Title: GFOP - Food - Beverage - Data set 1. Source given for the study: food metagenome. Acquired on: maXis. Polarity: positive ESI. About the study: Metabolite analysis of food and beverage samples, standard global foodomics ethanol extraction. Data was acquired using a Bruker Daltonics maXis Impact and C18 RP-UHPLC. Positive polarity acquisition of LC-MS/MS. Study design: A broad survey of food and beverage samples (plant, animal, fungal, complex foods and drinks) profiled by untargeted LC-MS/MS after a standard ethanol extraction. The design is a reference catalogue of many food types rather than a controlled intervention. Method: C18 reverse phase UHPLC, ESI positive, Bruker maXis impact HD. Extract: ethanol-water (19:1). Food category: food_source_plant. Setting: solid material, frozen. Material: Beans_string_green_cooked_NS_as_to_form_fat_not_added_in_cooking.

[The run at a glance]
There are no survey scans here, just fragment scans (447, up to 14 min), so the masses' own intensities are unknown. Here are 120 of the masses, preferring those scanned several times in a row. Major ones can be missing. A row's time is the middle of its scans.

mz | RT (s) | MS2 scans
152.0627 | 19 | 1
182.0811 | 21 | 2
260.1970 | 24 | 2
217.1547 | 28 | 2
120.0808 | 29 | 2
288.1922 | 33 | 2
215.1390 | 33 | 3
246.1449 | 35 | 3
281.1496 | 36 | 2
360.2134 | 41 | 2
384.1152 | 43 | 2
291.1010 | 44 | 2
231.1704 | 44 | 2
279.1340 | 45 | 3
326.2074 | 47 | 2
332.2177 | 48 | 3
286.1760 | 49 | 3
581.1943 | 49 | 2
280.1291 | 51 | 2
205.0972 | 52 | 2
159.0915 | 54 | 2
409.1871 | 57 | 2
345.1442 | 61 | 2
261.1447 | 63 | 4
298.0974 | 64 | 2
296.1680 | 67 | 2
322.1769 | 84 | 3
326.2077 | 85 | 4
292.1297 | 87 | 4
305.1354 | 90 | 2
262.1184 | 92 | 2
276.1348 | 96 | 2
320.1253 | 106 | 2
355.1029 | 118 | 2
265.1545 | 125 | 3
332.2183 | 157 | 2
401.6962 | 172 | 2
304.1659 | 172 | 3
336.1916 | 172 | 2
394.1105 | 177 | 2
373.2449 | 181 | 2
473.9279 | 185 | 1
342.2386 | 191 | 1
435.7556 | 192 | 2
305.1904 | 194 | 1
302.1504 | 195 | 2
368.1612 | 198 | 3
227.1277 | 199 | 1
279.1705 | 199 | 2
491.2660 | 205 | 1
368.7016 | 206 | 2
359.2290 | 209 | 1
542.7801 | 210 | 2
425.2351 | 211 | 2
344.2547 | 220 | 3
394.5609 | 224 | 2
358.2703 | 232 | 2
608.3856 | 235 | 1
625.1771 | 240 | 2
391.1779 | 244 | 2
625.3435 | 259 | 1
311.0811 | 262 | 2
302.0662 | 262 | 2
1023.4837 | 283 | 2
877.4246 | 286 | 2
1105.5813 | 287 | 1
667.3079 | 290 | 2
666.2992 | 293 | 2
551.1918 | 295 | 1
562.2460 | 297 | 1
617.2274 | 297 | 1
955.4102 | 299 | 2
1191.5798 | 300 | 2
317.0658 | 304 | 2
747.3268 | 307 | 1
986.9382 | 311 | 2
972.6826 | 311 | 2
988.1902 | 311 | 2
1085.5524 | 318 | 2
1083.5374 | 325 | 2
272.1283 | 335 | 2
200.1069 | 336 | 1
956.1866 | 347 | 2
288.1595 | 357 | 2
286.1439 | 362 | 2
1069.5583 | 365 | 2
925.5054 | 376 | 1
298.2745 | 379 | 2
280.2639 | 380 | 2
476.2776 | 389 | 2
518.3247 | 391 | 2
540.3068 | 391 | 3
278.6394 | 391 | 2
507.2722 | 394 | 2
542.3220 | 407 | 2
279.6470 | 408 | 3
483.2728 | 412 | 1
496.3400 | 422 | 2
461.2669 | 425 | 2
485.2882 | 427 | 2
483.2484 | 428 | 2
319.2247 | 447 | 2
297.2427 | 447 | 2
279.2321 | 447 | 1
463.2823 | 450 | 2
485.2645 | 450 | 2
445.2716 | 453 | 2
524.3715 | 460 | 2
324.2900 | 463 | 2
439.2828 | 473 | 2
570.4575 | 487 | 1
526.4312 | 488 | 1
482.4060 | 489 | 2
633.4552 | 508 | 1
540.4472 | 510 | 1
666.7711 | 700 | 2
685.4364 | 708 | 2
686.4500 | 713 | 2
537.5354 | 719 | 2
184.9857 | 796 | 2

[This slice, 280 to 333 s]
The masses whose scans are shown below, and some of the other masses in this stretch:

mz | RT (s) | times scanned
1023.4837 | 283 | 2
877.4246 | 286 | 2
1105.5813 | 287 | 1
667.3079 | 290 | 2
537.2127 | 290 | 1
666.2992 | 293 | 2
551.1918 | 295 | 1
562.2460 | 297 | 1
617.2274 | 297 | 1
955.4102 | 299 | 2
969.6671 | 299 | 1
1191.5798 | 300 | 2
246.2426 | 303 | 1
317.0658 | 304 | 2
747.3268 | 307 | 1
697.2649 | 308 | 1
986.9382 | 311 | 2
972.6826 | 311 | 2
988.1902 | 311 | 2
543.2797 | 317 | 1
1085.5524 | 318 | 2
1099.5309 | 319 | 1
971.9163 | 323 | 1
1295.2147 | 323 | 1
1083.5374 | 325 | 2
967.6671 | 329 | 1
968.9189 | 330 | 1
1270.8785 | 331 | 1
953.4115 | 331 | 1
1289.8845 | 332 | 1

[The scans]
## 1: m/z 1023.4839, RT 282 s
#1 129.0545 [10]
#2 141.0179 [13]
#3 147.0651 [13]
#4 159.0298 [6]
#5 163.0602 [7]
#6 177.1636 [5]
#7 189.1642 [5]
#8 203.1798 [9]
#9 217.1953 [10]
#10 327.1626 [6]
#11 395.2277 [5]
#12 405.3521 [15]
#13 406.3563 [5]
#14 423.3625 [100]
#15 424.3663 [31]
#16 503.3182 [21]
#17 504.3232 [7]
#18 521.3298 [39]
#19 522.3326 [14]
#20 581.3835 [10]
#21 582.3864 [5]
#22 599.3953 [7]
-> Ion C48H79O21S+, likely [M+H]+ of C48H78O21S; structure open. (p = 0.73).
Fragment ions:
m/z 599.3953 C36H55O7+
m/z 581.3835 C36H53O6+
m/z 503.3182 C30H47O4S+
m/z 423.3625 C30H47O+
m/z 405.3521 C30H45+
m/z 395.2277 C18H35O9+
m/z 327.1626 C17H27O4S+
m/z 217.1953 C16H25+
m/z 203.1798 C15H23+
m/z 189.1642 C14H21+
m/z 177.1636 C13H21+
m/z 163.0602 C6H11O5+
m/z 159.0298 C6H7O5+
m/z 147.0651 C6H11O4+
m/z 141.0179 C6H5O4+
m/z 129.0545 C6H9O3+

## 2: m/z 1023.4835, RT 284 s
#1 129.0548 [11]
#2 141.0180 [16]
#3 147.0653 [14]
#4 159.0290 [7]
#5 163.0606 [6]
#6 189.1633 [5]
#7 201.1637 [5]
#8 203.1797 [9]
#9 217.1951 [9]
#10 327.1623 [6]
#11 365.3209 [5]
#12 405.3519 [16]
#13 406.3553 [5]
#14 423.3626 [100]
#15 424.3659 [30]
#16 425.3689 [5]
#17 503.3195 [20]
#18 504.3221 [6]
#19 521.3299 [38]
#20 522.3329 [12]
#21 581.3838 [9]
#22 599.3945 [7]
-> Ion C48H79O21S+, likely [M+H]+ of C48H78O21S; structure open. (p = 0.73).
Fragment ions:
m/z 599.3945 C36H55O7+
m/z 581.3838 C36H53O6+
m/z 503.3195 C30H47O4S+
m/z 423.3626 C30H47O+
m/z 405.3519 C30H45+
m/z 365.3209 C27H41+
m/z 327.1623 C17H27O4S+
m/z 217.1951 C16H25+
m/z 203.1797 C15H23+
m/z 201.1637 C15H21+
m/z 189.1633 C14H21+
m/z 163.0606 C6H11O5+
m/z 159.0290 C6H7O5+
m/z 147.0653 C6H11O4+
m/z 141.0180 C6H5O4+
m/z 129.0548 C6H9O3+

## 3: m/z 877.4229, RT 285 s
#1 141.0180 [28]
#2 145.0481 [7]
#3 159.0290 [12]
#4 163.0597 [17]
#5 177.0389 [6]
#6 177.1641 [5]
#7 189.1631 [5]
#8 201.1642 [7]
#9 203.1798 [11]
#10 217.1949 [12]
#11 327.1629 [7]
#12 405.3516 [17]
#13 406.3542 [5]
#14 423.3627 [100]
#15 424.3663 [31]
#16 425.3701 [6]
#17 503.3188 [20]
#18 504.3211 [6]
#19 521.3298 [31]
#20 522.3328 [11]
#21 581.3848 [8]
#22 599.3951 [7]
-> Ion C42H69O17S+, likely [M+H]+ of C42H68O17S; structure open. (p = 0.82). Class: Prenol lipids.
Fragment ions:
m/z 599.3951 C36H55O7+
m/z 581.3848 C36H53O6+
m/z 521.3298 C30H49O5S+
m/z 503.3188 C30H47O4S+
m/z 423.3627 C30H47O+
m/z 405.3516 C30H45+
m/z 327.1629 C17H27O4S+
m/z 217.1949 C16H25+
m/z 203.1798 C15H23+
m/z 201.1642 C15H21+
m/z 189.1631 C14H21+
m/z 177.1641 C13H21+
m/z 177.0389 C6H9O6+
m/z 163.0597 C6H11O5+
m/z 159.0290 C6H7O5+
m/z 141.0180 C6H5O4+

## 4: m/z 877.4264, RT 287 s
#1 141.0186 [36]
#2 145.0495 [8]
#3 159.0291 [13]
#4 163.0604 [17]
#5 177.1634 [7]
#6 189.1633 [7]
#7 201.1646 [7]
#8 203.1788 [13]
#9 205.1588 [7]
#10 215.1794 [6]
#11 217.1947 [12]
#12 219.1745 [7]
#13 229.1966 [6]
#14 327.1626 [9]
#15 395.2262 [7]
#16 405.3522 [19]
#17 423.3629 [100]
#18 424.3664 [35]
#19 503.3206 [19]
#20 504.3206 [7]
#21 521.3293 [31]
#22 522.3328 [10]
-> Ion C42H69O17S+, likely [M+H]+ of C42H68O17S; structure open. (p = 0.82).
Fragment ions:
m/z 521.3293 C30H49O5S+
m/z 423.3629 C30H47O+
m/z 405.3522 C30H45+
m/z 395.2262 C22H35O4S+
m/z 327.1626 C17H27O4S+
m/z 219.1745 C15H23O+
m/z 217.1947 C16H25+
m/z 215.1794 C16H23+
m/z 205.1588 C14H21O+
m/z 203.1788 C15H23+
m/z 201.1646 C15H21+
m/z 189.1633 C14H21+
m/z 177.1634 C13H21+
m/z 163.0604 C6H11O5+
m/z 159.0291 C6H7O5+
m/z 145.0495 C6H9O4+
m/z 141.0186 C6H5O4+

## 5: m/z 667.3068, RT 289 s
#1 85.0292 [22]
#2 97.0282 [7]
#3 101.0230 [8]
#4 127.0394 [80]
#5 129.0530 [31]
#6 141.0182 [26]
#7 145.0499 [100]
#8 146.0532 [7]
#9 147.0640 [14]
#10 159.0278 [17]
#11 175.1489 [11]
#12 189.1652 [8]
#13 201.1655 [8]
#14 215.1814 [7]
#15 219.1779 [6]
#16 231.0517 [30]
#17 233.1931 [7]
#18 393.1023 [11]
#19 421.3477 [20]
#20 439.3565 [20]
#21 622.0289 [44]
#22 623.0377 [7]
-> By mass alone: 145.0499 C6H9O4+, 141.0182 C6H5O4+, 127.0394 C6H7O3+, 101.0230 C4H5O3+, 97.0282 C5H5O2+.

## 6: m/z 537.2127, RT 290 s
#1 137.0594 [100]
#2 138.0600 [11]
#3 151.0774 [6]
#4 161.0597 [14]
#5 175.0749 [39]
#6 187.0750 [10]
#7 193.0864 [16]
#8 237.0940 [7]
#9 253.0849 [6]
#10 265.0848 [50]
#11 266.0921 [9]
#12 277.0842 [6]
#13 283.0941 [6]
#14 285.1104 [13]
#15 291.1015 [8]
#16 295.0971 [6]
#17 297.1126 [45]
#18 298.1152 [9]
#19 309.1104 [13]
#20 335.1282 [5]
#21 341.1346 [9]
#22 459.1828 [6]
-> Ion C30H33O9+, likely [M+H]+ of C30H32O9; structure open. (p = 0.72).
Possible structures (probability):
COc1cc(C2Oc3c(OC)cc(C4Oc5c(OC)cc(C=CCO)cc5C4CO)cc3C2CO)ccc1O as [M+H]+ (0.13)
COc1cc(C(O)C(CO)Oc2ccc(C3Oc4c(OC)cc(C=CCO)cc4C3CO)cc2OC)ccc1O as [M+H-H2O]+ (0.08)
not listed (0.79)
Fragment ions:
m/z 335.1282 C21H19O4+
m/z 297.1126 C18H17O4+
m/z 295.0971 C18H15O4+
m/z 291.1015 C19H15O3+
m/z 193.0864 C11H13O3+
m/z 187.0750 C12H11O2+
m/z 175.0749 C11H11O2+
m/z 161.0597 C10H9O2+
m/z 137.0594 C8H9O2+

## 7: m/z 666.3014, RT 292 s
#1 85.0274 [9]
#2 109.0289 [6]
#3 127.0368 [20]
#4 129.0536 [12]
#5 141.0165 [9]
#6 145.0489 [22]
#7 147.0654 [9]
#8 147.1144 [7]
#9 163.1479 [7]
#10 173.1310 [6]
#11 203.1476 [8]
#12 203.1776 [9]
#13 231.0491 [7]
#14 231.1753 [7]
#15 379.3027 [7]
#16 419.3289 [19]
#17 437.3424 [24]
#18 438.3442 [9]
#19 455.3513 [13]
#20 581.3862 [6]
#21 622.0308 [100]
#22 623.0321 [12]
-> By mass alone: 163.1479 C12H19+, 147.0654 C6H11O4+, 109.0289 C6H5O2+.

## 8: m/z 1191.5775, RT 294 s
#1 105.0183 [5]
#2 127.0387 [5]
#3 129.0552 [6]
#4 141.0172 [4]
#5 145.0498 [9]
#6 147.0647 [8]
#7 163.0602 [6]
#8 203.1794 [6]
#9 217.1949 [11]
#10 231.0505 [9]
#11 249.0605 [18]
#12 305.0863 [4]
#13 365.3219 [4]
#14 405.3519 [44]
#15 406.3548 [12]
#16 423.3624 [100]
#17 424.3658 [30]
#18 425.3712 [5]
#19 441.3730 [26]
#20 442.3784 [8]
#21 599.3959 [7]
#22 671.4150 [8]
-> The ion is C57H91O26+. (p = 0.93).
Fragment ions:
m/z 441.3730 C30H49O2+
m/z 423.3624 C30H47O+
m/z 405.3519 C30H45+
m/z 365.3219 C27H41+
m/z 249.0605 C9H13O8+
m/z 231.0505 C9H11O7+
m/z 217.1949 C16H25+
m/z 203.1794 C15H23+
m/z 163.0602 C6H11O5+
m/z 147.0647 C6H11O4+
m/z 145.0498 C6H9O4+
m/z 129.0552 C6H9O3+
m/z 127.0387 C6H7O3+
m/z 105.0183 C3H5O4+

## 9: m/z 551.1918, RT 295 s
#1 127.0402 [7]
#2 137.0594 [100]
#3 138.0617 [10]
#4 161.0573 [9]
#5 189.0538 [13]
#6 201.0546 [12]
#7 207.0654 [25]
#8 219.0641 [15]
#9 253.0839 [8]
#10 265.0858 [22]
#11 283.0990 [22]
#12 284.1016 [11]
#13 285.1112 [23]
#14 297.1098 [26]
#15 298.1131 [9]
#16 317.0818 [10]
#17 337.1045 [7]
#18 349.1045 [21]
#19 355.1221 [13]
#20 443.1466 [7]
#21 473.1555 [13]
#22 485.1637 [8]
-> No annotation.

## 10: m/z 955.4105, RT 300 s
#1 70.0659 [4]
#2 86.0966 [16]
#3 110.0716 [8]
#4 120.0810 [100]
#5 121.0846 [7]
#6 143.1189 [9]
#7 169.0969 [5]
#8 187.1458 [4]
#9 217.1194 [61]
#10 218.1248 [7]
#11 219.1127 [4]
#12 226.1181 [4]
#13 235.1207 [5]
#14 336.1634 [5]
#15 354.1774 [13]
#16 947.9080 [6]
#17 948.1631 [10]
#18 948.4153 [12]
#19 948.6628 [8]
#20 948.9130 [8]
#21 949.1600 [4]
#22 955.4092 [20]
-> By mass alone: 120.0810 C8H10N+, 110.0716 C5H8N3+, 86.0966 C5H12N+. Commonly read as 120.0810 (phenylalanine immonium), 86.0966 (leucine or isoleucine immonium), though other structures fit.

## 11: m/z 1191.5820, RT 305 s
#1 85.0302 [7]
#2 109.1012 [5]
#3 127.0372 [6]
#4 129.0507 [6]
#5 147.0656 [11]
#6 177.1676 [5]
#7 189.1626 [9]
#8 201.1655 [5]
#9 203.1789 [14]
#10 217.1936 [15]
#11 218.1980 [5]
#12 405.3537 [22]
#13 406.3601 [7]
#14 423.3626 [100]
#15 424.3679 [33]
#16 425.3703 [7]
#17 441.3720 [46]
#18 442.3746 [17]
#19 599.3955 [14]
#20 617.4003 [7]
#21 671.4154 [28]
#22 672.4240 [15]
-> The ion is C57H91O26+. This scan alone may not settle the call. (p = 0.91).
Fragment ions:
m/z 672.4240 C39H60O9+•
m/z 441.3720 C30H49O2+
m/z 423.3626 C30H47O+
m/z 203.1789 C15H23+
m/z 147.0656 C6H11O4+
m/z 109.1012 C8H13+

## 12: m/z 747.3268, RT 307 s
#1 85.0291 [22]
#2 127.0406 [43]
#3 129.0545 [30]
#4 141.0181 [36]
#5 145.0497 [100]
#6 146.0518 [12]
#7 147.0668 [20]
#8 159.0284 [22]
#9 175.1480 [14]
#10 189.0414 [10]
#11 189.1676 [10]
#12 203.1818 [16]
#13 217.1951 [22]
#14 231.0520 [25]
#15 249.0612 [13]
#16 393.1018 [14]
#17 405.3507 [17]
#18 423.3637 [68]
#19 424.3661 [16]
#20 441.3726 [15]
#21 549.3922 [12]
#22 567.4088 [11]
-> By mass alone: 147.0668 C7H7N4+, 145.0497 C6H9O4+, 129.0545 C6H9O3+.

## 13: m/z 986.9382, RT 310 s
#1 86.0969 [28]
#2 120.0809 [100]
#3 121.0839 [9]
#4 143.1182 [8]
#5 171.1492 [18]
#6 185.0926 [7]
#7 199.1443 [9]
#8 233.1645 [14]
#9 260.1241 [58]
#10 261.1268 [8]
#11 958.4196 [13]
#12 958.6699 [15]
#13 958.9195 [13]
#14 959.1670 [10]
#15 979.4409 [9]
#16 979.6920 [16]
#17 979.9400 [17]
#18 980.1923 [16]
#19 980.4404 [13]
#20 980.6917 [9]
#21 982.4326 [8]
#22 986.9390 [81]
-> By mass alone: 171.1492 C9H19N2O+, 143.1182 C7H15N2O+, 120.0809 C8H10N+, 86.0969 C5H12N+. Commonly read as 120.0809 (phenylalanine immonium), 86.0969 (leucine or isoleucine immonium), though other structures fit.

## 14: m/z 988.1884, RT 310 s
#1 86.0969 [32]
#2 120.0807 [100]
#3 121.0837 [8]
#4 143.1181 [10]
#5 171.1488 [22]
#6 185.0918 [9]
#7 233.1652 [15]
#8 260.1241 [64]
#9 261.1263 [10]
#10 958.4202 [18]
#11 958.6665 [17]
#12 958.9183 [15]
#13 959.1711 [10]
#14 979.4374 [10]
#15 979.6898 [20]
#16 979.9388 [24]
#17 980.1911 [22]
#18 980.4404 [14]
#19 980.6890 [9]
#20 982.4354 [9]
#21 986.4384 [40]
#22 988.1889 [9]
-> By mass alone: 143.1181 C7H15N2O+, 120.0807 C8H10N+, 86.0969 C5H12N+. Commonly read as 120.0807 (phenylalanine immonium), 86.0969 (leucine or isoleucine immonium), though other structures fit.

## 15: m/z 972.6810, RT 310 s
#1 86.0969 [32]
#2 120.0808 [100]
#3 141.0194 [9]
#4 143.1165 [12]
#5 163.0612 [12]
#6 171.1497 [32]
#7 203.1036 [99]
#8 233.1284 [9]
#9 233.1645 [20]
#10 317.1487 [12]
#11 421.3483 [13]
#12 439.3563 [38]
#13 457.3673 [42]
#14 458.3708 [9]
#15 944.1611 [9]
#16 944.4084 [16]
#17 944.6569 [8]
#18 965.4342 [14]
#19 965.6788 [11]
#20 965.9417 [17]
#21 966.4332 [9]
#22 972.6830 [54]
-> By mass alone: 171.1497 C9H19N2O+, 163.0612 C7H7N4O+, 120.0808 C8H10N+, 86.0969 C5H12N+. Commonly read as 120.0808 (phenylalanine immonium), 86.0969 (leucine or isoleucine immonium), though other structures fit.

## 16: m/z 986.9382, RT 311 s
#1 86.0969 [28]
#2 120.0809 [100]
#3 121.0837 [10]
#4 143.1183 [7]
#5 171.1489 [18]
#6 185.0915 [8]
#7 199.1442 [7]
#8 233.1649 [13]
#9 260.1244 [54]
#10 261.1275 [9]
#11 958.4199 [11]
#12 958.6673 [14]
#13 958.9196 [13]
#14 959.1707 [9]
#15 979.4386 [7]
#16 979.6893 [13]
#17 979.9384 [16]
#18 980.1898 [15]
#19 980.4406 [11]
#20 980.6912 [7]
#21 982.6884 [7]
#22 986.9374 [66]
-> By mass alone: 171.1489 C9H19N2O+, 143.1183 C7H15N2O+, 120.0809 C8H10N+, 86.0969 C5H12N+. Commonly read as 120.0809 (phenylalanine immonium), 86.0969 (leucine or isoleucine immonium), though other structures fit.

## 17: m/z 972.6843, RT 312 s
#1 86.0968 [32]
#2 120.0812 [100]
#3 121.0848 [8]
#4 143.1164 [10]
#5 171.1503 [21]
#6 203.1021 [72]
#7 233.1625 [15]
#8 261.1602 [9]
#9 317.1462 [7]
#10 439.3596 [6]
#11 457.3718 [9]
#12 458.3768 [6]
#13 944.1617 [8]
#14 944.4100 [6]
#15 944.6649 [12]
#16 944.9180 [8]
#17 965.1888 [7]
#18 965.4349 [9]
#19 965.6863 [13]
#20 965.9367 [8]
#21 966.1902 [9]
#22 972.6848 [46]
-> By mass alone: 120.0812 C8H10N+, 86.0968 C5H12N+. Commonly read as 120.0812 (phenylalanine immonium), 86.0968 (leucine or isoleucine immonium), though other structures fit.

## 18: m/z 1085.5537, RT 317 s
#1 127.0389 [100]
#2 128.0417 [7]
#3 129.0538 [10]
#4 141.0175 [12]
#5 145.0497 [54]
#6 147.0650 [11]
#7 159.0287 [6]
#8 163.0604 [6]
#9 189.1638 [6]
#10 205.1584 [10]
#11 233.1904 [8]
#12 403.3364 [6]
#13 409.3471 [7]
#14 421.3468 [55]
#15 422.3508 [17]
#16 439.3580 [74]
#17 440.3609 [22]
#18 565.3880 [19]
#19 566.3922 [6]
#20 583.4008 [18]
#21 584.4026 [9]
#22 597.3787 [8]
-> [M+H]+ of C54H84O22; a weak lead is CC1=C(O)C(=O)CC(OC2CC(C)(C)CC3C4=CCC5C6(C)CCC(OC7OC(C(=O)O)C(O)C(O)C7OC7OC(CO)C(O)C(O)C7OC7OC(CO)C(O)C(O)C7O)C(C)(CO)C6CCC5(C)C4(C)CCC23C)O1 or something close to it. (p = 0.51).
Fragment ions:
m/z 597.3787 C36H53O7+
m/z 439.3580 C30H47O2+
m/z 421.3468 C30H45O+
m/z 409.3471 C29H45O+
m/z 403.3364 C30H43+
m/z 233.1904 C16H25O+
m/z 205.1584 C14H21O+
m/z 189.1638 C14H21+
m/z 163.0604 C6H11O5+
m/z 159.0287 C6H7O5+
m/z 147.0650 C6H11O4+
m/z 145.0497 C6H9O4+
m/z 141.0175 C6H5O4+
m/z 129.0538 C6H9O3+
m/z 127.0389 C6H7O3+

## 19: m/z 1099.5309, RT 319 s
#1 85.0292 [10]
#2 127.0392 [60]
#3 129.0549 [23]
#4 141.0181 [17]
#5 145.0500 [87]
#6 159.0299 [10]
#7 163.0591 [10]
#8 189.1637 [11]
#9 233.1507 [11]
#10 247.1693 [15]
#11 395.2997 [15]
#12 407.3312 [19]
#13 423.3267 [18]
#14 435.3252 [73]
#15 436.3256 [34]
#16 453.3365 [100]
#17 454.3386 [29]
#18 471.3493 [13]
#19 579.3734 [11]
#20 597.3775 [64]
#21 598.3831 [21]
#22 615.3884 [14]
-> Tentative composition C54H83O23+. (p = 0.76).
Fragment ions:
m/z 615.3884 C36H55O8+
m/z 453.3365 C30H45O3+
m/z 435.3252 C30H43O2+
m/z 423.3267 C29H43O2+
m/z 407.3312 C29H43O+
m/z 395.2997 C20H43O7+
m/z 247.1693 C16H23O2+
m/z 189.1637 C14H21+
m/z 159.0299 C6H7O5+
m/z 145.0500 C6H9O4+
m/z 141.0181 C6H5O4+
m/z 129.0549 C6H9O3+
m/z 127.0392 C6H7O3+
m/z 85.0292 C4H5O2+

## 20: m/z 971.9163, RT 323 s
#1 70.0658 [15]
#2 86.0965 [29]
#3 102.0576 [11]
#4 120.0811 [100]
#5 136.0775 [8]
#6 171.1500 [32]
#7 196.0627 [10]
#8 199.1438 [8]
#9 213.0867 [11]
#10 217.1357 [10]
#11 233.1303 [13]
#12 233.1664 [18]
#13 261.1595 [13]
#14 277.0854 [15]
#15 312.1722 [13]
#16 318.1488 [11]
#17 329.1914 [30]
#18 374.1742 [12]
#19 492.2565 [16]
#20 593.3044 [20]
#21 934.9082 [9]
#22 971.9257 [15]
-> By mass alone: 120.0811 C8H10N+, 86.0965 C5H12N+. Commonly read as 120.0811 (phenylalanine immonium), 86.0965 (leucine or isoleucine immonium), though other structures fit.

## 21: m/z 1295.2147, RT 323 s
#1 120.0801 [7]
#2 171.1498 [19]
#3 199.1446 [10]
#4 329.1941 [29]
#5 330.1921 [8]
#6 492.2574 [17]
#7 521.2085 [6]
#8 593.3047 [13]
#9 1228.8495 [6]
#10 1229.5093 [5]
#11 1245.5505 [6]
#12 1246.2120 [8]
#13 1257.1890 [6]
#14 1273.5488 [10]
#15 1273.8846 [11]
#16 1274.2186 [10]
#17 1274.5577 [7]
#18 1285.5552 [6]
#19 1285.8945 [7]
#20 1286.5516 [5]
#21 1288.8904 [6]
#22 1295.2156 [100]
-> By mass alone: 171.1498 C9H19N2O+.

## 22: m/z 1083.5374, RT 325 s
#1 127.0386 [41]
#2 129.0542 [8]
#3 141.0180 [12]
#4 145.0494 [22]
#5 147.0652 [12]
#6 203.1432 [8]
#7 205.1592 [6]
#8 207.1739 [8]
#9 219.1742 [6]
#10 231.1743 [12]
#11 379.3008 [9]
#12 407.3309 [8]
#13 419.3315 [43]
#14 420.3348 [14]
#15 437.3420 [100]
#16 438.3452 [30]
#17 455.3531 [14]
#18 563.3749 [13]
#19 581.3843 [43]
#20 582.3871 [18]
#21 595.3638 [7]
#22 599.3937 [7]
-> [M+H]+ of C54H82O22; a weak lead is CC1=C(O)C(=O)CC(OC2CC(C)(C)CC3C4=CCC5C6(C)CCC(OC7OC(C(=O)O)C(O)C(O)C7OC7OC(CO)C(O)C(O)C7OC7OC(C)C(O)C(O)C7O)C(C)(CO)C6CCC5(C)C4(C)CCC23C=O)O1 or something close to it. (p = 0.52). Class: Prenol lipids.
Possible structures (probability):
CC1=C(O)C(=O)CC(OC2CC(C)(C)CC3C4=CCC5C6(C)CCC(OC7OC(C(=O)O)C(O)C(O)C7OC7OC(CO)C(O)C(O)C7OC7OC(C)C(O)C(O)C7O)C(C)(CO)C6CCC5(C)C4(C)CCC23C=O)O1 as [M+H]+ (0.16)
CC1OC(OC2C(OC3C(OC4CCC5(C)C(CCC6(C)C5CC=C5C7CC(C)(COC8OC(CO)C(O)C(O)C8O)CC(=O)C7(C)CCC56C)C4(C)CO)OC(C(=O)O)C(O)C3O)OC(CO)C(O)C2O)C(O)C(O)C1O as [M+H-2H2O]+ (0.03)
not listed (0.81)
Fragment ions:
m/z 599.3937 C36H55O7+
m/z 455.3531 C30H47O3+
m/z 437.3420 C30H45O2+
m/z 419.3315 C30H43O+
m/z 407.3309 C29H43O+
m/z 379.3008 C27H39O+
m/z 231.1743 C16H23O+
m/z 219.1742 C15H23O+
m/z 207.1739 C14H23O+
m/z 205.1592 C14H21O+
m/z 203.1432 C14H19O+
m/z 147.0652 C6H11O4+
m/z 145.0494 C6H9O4+
m/z 141.0180 C6H5O4+
m/z 129.0542 C6H9O3+
m/z 127.0386 C6H7O3+

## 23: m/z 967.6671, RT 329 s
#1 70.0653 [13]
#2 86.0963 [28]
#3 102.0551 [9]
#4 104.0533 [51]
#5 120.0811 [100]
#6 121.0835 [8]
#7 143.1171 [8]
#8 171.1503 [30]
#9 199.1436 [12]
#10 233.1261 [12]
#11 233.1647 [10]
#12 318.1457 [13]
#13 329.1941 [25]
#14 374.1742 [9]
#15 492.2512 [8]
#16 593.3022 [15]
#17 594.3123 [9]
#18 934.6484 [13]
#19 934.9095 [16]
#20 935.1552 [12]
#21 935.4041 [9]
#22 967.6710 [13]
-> By mass alone: 120.0811 C8H10N+, 102.0551 C4H8NO2+, 86.0963 C5H12N+, 70.0653 C4H8N+. Commonly read as 120.0811 (phenylalanine immonium), 86.0963 (leucine or isoleucine immonium), though other structures fit.

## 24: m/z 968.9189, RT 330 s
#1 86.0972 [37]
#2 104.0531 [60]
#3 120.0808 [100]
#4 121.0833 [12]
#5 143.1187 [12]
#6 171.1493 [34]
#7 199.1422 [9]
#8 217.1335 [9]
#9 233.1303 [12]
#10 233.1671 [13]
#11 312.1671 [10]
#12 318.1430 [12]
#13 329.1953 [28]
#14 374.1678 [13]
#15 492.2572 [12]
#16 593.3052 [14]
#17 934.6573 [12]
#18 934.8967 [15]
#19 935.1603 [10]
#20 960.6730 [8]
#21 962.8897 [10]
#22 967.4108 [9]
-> By mass alone: 171.1493 C9H19N2O+, 120.0808 C8H10N+. Commonly read as 120.0808 (phenylalanine immonium), though other structures fit.

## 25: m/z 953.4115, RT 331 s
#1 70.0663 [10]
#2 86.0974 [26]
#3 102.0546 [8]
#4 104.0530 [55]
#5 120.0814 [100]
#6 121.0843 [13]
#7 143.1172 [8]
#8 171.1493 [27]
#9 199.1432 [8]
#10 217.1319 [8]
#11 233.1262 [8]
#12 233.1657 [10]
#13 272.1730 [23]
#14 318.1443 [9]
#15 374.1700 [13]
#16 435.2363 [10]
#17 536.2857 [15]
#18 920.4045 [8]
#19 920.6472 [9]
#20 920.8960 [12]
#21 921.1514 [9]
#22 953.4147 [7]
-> By mass alone: 171.1493 C9H19N2O+, 120.0814 C8H10N+, 102.0546 C4H8NO2+. Commonly read as 120.0814 (phenylalanine immonium), though other structures fit.

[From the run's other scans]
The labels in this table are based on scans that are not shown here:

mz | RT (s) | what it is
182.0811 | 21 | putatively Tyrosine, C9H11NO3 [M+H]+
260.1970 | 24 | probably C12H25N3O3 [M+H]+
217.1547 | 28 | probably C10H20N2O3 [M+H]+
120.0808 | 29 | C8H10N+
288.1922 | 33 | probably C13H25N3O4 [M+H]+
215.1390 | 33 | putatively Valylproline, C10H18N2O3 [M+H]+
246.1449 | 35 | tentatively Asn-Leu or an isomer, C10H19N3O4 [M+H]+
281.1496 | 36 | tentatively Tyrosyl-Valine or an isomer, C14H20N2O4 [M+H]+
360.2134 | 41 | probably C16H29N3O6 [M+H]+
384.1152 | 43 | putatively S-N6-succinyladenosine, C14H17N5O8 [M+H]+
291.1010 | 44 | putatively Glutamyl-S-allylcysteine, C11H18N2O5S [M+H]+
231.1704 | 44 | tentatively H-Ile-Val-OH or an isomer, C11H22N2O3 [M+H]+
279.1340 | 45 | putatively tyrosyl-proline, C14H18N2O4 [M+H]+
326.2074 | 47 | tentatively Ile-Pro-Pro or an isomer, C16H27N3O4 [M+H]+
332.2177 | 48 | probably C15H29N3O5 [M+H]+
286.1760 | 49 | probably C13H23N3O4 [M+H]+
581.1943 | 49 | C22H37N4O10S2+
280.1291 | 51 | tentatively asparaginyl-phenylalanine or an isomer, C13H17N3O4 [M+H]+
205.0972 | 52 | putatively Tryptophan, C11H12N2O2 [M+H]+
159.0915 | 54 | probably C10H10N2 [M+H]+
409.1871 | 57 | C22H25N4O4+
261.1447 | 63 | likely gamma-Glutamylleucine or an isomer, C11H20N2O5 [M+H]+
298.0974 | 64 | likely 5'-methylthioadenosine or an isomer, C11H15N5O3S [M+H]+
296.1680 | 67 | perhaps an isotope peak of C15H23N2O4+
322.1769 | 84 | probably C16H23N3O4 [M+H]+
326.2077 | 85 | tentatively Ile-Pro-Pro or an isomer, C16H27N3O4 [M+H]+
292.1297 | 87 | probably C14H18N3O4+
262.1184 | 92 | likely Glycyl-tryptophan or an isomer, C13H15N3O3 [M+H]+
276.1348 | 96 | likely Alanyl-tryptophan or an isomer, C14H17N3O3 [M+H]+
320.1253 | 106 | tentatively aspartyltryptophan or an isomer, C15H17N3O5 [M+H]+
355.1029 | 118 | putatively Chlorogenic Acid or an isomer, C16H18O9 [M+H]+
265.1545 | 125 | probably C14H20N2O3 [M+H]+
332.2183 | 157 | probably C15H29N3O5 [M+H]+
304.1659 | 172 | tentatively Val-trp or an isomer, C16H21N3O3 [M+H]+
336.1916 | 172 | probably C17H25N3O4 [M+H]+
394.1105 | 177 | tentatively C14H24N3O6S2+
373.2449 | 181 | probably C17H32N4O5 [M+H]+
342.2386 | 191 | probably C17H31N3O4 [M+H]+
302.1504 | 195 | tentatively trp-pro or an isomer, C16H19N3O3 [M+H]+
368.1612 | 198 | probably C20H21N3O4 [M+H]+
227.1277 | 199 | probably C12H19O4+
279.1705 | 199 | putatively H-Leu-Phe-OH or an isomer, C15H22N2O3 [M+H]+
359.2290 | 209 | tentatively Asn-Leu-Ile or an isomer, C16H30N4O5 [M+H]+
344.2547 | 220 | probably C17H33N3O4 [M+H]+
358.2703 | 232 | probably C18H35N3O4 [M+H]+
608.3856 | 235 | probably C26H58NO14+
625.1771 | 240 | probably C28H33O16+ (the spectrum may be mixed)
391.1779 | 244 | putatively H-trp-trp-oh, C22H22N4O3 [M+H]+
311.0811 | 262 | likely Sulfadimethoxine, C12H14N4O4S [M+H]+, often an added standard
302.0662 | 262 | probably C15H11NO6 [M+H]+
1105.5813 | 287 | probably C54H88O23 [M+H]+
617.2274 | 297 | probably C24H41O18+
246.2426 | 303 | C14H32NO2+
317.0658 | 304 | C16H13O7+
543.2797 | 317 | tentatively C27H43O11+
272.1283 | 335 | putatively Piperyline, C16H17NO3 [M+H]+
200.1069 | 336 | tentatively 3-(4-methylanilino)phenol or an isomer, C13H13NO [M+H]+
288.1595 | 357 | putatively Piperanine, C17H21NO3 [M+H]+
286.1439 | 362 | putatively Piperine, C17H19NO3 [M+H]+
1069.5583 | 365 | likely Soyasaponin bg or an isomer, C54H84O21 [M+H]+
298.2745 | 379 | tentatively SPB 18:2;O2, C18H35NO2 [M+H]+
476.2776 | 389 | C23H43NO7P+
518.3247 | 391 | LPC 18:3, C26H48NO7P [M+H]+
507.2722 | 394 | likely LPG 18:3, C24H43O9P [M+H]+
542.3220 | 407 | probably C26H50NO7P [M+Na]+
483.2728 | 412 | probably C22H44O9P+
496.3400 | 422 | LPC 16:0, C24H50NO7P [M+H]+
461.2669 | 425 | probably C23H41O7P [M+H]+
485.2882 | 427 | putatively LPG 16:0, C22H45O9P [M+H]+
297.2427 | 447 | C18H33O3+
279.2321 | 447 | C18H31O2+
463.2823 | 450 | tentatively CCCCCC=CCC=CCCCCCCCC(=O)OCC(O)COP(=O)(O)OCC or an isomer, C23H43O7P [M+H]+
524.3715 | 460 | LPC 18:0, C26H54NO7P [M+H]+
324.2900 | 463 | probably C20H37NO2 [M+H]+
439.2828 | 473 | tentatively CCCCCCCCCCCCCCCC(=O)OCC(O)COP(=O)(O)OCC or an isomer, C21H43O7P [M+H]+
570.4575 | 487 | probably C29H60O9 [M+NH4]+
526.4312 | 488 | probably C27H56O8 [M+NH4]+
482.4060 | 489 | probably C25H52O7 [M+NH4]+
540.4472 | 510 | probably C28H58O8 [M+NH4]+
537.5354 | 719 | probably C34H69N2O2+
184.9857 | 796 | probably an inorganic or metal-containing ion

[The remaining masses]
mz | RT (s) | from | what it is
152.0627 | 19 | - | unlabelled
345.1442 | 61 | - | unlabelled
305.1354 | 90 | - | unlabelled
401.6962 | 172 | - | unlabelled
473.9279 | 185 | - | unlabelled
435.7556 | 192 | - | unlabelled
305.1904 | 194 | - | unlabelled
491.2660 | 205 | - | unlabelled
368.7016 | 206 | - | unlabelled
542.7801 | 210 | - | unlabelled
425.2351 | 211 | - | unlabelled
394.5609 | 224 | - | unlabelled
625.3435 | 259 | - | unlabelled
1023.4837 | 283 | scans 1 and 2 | probably C48H78O21S [M+H]+
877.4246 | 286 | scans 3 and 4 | probably C42H68O17S [M+H]+
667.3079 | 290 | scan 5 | unlabelled
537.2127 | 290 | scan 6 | probably C30H32O9 [M+H]+
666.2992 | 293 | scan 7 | unlabelled
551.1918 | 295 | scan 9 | unlabelled
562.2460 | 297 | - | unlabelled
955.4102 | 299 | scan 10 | unlabelled
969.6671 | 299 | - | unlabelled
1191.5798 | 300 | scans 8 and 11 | C57H91O26+
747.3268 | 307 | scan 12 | unlabelled
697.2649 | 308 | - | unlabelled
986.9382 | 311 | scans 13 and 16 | unlabelled
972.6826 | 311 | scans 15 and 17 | unlabelled
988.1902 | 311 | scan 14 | unlabelled
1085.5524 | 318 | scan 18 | tentatively CC1=C(O)C(=O)CC(OC2CC(C)(C)CC3C4=CCC5C6(C)CCC(OC7OC(C(=O)O)C(O)C(O)C7OC7OC(CO)C(O)C(O)C7OC7OC(CO)C(O)C(O)C7O)C(C)(CO)C6CCC5(C)C4(C)CCC23C)O1 or an isomer, C54H84O22 [M+H]+
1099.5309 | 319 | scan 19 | tentatively C54H83O23+
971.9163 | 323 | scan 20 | unlabelled
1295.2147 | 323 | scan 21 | unlabelled
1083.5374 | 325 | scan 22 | tentatively CC1=C(O)C(=O)CC(OC2CC(C)(C)CC3C4=CCC5C6(C)CCC(OC7OC(C(=O)O)C(O)C(O)C7OC7OC(CO)C(O)C(O)C7OC7OC(C)C(O)C(O)C7O)C(C)(CO)C6CCC5(C)C4(C)CCC23C=O)O1 or an isomer, C54H82O22 [M+H]+
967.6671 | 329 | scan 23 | unlabelled
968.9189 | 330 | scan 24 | unlabelled
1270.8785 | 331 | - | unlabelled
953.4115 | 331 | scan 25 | unlabelled
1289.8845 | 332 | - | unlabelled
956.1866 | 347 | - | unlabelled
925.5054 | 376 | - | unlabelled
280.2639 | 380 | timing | probably [M+H-H2O]+ of the molecule that gives 298.2745 (tentatively SPB 18:2;O2)
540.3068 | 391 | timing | probably [M+Na]+ of the molecule that gives 518.3247 (LPC 18:3)
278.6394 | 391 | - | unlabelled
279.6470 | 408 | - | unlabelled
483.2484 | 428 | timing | probably [M+Na]+ of the molecule that gives 461.2669 (C23H41O7P)
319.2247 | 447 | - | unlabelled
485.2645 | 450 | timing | probably [M+Na]+ of the molecule that gives 463.2823 (tentatively CCCCCC=CCC=CCCCCCCCC(=O)OCC(O)COP(=O)(O)OCC or an isomer)
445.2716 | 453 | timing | probably [M+H-H2O]+ of the molecule that gives 463.2823 (tentatively CCCCCC=CCC=CCCCCCCCC(=O)OCC(O)COP(=O)(O)OCC or an isomer)
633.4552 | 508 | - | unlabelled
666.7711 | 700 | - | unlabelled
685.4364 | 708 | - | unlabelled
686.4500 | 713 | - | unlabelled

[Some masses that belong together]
- At 379 s, 2 masses probably come from one molecule, tentatively SPB 18:2;O2 (C18H35NO2): 298.2745 [M+H]+ and 280.2639 [M+H-H2O]+.
- At 391 s, 2 masses probably come from one molecule, LPC 18:3 (C26H48NO7P): 518.3247 [M+H]+ and 540.3068 [M+Na]+.
- At 425 s, 2 masses probably come from one molecule, C23H41O7P: 461.2669 [M+H]+ and 483.2484 [M+Na]+.
- At 450 s, 3 masses probably come from one molecule, tentatively CCCCCC=CCC=CCCCCCCCC(=O)OCC(O)COP(=O)(O)OCC or an isomer (C23H43O7P): 463.2823 [M+H]+, 485.2645 [M+Na]+ and 445.2716 [M+H-H2O]+.